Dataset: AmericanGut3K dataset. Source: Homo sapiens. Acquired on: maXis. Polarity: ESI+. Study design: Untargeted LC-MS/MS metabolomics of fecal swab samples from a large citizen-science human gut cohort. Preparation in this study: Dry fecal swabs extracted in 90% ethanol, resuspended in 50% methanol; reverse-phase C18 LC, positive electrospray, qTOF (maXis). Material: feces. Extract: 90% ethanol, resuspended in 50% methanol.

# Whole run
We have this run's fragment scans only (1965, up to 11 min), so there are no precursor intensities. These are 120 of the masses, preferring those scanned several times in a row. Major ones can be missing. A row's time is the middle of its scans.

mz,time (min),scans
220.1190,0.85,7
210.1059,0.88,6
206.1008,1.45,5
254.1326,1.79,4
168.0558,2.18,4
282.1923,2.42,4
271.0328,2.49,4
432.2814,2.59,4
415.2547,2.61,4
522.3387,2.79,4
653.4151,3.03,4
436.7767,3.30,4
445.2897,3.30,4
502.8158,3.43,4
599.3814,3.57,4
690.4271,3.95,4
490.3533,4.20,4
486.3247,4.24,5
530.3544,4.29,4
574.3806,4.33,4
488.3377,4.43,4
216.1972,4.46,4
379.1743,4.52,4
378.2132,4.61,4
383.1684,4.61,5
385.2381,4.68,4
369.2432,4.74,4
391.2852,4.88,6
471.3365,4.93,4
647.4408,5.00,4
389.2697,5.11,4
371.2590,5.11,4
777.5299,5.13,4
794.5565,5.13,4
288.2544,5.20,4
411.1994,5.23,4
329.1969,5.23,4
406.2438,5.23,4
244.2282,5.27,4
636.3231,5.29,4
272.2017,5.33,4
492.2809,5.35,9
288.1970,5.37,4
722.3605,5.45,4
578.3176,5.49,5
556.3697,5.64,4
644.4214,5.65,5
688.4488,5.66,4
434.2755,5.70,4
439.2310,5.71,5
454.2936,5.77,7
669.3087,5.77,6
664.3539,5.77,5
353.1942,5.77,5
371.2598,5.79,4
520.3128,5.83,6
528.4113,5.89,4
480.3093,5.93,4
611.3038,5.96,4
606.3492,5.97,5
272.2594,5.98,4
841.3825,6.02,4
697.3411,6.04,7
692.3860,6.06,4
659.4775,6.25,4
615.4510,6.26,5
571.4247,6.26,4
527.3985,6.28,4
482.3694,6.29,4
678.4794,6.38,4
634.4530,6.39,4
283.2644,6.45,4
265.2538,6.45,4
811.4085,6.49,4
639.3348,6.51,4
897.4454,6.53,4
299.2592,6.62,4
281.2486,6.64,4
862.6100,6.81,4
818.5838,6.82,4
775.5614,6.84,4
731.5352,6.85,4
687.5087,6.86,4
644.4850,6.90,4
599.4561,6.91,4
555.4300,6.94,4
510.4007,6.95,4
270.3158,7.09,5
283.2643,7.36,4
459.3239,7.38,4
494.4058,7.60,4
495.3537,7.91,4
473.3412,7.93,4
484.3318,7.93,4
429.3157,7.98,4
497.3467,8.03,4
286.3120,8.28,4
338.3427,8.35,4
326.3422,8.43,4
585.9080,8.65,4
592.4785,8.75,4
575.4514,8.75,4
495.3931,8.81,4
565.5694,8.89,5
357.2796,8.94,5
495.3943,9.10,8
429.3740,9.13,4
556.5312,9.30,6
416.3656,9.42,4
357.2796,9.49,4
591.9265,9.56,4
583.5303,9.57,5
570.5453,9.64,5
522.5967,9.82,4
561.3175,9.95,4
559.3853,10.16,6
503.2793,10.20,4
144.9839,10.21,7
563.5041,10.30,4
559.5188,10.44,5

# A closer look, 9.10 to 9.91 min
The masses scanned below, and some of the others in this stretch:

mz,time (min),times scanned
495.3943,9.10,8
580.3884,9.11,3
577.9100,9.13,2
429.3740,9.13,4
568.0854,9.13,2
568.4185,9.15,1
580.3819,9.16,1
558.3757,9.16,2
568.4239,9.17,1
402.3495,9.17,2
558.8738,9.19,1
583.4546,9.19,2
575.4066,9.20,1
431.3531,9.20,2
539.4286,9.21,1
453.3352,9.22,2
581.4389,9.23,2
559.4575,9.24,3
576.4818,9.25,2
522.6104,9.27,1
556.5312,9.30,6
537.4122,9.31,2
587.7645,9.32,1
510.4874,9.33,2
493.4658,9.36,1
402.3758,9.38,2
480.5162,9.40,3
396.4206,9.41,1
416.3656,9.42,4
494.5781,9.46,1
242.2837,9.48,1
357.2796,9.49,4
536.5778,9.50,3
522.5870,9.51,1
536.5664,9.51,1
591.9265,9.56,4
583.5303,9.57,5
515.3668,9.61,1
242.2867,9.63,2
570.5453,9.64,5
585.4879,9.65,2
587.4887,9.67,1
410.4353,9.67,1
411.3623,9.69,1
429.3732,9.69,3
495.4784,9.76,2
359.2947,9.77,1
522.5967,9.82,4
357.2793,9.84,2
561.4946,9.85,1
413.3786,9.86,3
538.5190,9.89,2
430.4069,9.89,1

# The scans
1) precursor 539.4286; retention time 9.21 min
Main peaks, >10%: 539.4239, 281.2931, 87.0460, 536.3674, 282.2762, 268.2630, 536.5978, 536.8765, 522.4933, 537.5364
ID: Tentative composition C30H60NaO6+. Another ion of the same compound would help confirm this. Some main peaks are unassigned, so the spectrum may be mixed.

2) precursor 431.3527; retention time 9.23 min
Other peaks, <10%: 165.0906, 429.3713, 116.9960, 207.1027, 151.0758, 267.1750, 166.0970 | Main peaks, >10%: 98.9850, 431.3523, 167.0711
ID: Ion formula C28H47O3+; adduct and structure open. This scan alone may not settle the call. Some main peaks are unassigned, so the spectrum may be mixed.

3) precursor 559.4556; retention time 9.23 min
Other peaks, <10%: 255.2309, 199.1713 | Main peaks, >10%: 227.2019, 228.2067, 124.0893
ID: Tentative composition C32H63O7+. This scan alone may not settle the call.

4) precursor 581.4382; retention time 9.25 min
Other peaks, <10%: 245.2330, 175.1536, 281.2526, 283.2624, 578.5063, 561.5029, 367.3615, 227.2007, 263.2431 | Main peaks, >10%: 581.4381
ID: Tentative composition C32H62NaO7+. Another ion of the same compound would help confirm this.

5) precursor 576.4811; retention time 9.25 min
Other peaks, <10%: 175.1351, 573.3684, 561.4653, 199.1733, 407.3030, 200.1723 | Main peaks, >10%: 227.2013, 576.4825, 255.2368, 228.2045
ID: Tentative composition C32H66NO7+. Another ion of the same compound would help confirm this.

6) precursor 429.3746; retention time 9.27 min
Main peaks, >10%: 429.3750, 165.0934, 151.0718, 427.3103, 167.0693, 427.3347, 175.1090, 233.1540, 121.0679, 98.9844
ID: Ion formula C29H49O2+; adduct and structure open. This scan alone may not settle the call.

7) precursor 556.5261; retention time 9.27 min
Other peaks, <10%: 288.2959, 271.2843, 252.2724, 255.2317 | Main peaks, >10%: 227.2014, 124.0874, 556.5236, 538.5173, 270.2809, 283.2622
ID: Tentative composition C34H70NO4+. This scan alone may not settle the call.

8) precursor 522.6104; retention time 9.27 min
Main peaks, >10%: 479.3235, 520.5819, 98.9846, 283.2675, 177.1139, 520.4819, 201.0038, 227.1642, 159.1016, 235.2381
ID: Fragments with one fitting formula: 159.1016 C8H15O3+.

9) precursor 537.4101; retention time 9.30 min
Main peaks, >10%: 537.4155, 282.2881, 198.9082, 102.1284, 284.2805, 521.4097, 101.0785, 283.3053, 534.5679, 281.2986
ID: Fragments with one fitting formula: 102.1284 C6H16N+.

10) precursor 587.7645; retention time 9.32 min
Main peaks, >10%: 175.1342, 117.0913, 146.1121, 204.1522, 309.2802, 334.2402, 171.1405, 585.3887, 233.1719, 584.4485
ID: Fragments with one fitting formula: 117.0913 C6H13O2+.

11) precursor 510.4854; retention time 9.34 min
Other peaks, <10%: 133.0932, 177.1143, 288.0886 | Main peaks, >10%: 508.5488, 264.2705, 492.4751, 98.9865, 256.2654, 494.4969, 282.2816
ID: Neutral losses: H2O to 492.4751. Ion formula C32H64NO3+; adduct and structure open. This scan alone may not settle the call.

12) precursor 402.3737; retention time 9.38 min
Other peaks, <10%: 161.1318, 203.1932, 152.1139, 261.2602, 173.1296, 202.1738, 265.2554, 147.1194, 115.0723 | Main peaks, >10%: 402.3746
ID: Tentative composition C27H48NO+.

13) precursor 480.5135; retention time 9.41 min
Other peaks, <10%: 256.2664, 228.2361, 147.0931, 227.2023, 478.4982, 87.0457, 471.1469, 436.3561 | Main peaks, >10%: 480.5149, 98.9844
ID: Tentative composition C32H66NO+.

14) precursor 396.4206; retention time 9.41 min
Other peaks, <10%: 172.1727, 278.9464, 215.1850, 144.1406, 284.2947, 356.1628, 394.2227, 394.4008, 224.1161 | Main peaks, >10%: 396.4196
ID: Tentative composition C26H54NO+.

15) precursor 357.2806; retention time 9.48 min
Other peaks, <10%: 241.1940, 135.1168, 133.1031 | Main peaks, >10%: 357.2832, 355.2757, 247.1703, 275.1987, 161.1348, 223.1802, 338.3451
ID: Fragments with one fitting formula: 135.1168 C10H15+.

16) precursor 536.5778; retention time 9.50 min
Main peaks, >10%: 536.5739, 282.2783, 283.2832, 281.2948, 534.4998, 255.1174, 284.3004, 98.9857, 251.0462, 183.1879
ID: Tentative composition C36H74NO+.

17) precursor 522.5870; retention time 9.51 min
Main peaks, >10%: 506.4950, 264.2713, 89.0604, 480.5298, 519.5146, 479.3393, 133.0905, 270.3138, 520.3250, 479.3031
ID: Fragments with one fitting formula: 89.0604 C4H9O2+. Possible markers: 89.0604 (polyethylene glycol unit).

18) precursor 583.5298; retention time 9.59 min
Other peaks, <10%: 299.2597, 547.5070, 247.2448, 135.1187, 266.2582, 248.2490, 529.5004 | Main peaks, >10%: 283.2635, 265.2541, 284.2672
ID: [M+H]+ of C36H70O5; a weak lead is 12-(12-hydroxyoctadecanoyloxy)octadecanoic acid, CCCCCCC(O)CCCCCCCCCCC(=O)OC(CCCCCC)CCCCCCCCCCC(=O)O or something close to it. This scan alone may not settle the call.
Ranked candidates for C36H70O5 [M+H]+: 12-(12-hydroxyoctadecanoyloxy)octadecanoic acid, CCCCCCC(O)CCCCCCCCCCC(=O)OC(CCCCCC)CCCCCCCCCCC(=O)O (25%); 12-(7-hydroxyoctadecanoyloxy)octadecanoic acid, CCCCCCCCCCCC(O)CCCCCC(=O)OC(CCCCCC)CCCCCCCCCCC(=O)O (9%); 18-(18-hydroxyoctadecanoyloxy)octadecanoic acid, O=C(O)CCCCCCCCCCCCCCCCCOC(=O)CCCCCCCCCCCCCCCCCO (6%); 12-hydroxyoctadecanoyl 12-hydroxyoctadecanoate, CCCCCCC(O)CCCCCCCCCCC(=O)OC(=O)CCCCCCCCCCC(O)CCCCCC (3%); not listed (57%)

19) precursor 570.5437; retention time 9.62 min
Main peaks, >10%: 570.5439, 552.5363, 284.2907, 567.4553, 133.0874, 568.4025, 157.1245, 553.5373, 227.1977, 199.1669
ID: Tentative composition C35H72NO4+.

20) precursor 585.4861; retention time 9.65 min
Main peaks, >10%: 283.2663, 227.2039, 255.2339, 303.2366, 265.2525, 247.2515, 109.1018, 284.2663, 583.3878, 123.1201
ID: Assigned product ions: 265.2525 C18H33O+, 109.1018 C8H13+. Tentative composition C38H65O4+. Some main peaks are unassigned, so the spectrum may be mixed.

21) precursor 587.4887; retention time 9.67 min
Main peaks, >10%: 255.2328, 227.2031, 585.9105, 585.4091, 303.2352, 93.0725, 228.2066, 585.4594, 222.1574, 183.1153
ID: Tentative composition C34H67O7+. This scan alone may not settle the call. Some main peaks are unassigned, so the spectrum may be mixed.

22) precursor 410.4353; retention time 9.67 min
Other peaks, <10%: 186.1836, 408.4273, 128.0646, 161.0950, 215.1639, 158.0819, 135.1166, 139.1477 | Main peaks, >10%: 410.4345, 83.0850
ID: Fragment formulas: 139.1477 C10H19+, 135.1166 C10H15+, 83.0850 C6H11+. Tentative composition C27H56NO+.

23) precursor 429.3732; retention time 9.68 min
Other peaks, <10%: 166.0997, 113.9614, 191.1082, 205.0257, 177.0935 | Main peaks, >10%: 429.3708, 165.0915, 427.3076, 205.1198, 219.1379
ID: Fragments: 219.1379 C14H19O2+, 165.0915 C10H13O2+. Tentative composition C29H49O2+.

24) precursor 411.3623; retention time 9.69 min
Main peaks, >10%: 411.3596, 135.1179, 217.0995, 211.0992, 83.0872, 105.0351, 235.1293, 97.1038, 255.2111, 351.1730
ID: Ion formula C29H47O+; adduct and structure open. This scan alone may not settle the call.

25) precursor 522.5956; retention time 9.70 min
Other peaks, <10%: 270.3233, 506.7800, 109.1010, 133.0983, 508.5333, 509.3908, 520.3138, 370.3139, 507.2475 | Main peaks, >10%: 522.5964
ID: Tentative composition C36H76N+. This scan alone may not settle the call.

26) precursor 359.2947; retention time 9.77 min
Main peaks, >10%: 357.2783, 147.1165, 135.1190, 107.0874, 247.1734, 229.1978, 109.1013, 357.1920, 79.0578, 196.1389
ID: Assigned ions: 147.1165 C11H15+, 109.1013 C8H13+. Tentative composition C24H39O2+.

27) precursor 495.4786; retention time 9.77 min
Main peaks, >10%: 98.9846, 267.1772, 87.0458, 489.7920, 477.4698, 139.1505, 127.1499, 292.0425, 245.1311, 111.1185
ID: Tentative composition C32H63O3+. This scan alone may not settle the call.

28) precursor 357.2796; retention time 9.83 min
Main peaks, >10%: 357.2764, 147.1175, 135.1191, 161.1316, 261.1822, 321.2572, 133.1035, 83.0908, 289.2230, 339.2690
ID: Neutral losses: H2O to 339.2690, 2 H2O to 321.2572. Assigned ions: 321.2572 C24H33+, 161.1316 C12H17+, 147.1175 C11H15+. Ion formula C24H37O2+; adduct and structure open.

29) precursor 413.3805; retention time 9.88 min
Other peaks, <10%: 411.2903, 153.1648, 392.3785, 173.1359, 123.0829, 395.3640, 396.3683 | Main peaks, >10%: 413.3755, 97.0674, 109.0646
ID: Ion formula C29H49O+; adduct and structure open. This scan alone may not settle the call.

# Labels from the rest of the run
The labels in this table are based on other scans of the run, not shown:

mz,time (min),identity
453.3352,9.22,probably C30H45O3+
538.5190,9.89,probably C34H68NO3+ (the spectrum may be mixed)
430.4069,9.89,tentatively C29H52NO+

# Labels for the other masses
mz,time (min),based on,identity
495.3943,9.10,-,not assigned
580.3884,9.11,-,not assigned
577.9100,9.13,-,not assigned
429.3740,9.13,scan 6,probably C29H49O2+
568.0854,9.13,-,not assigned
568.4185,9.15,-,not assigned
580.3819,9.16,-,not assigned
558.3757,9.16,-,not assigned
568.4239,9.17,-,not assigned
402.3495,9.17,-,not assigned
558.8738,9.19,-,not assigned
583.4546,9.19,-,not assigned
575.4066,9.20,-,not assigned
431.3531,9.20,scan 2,probably C28H47O3+ (the spectrum may be mixed)
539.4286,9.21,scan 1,tentatively C30H60NaO6+ (the spectrum may be mixed)
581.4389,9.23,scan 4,tentatively C32H62NaO7+
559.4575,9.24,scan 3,tentatively C32H63O7+
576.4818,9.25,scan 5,tentatively C32H66NO7+
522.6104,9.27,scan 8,not assigned
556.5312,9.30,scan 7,tentatively C34H70NO4+
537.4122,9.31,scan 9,not assigned
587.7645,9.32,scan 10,not assigned
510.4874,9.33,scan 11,probably C32H64NO3+
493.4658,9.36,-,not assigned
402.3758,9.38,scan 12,tentatively C27H48NO+
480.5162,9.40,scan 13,tentatively C32H66NO+
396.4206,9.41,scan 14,tentatively C26H54NO+
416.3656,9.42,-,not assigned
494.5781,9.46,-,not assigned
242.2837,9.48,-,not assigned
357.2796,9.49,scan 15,not assigned
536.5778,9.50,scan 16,tentatively C36H74NO+
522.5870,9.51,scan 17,not assigned
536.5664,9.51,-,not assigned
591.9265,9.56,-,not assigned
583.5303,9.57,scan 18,"tentatively 12-(12-hydroxyoctadecanoyloxy)octadecanoic acid or an isomer, C36H70O5 [M+H]+, usually a lab contaminant"
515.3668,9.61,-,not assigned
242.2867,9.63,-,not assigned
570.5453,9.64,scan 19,tentatively C35H72NO4+
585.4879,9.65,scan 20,tentatively C38H65O4+ (the spectrum may be mixed)
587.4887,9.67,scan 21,tentatively C34H67O7+ (the spectrum may be mixed)
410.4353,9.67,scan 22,tentatively C27H56NO+
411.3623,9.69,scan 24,probably C29H47O+
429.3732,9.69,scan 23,tentatively C29H49O2+
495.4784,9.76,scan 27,tentatively C32H63O3+
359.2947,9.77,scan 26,tentatively C24H39O2+
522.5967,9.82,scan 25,tentatively C36H76N+
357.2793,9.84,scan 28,probably C24H37O2+
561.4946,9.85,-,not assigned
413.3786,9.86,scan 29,probably C29H49O+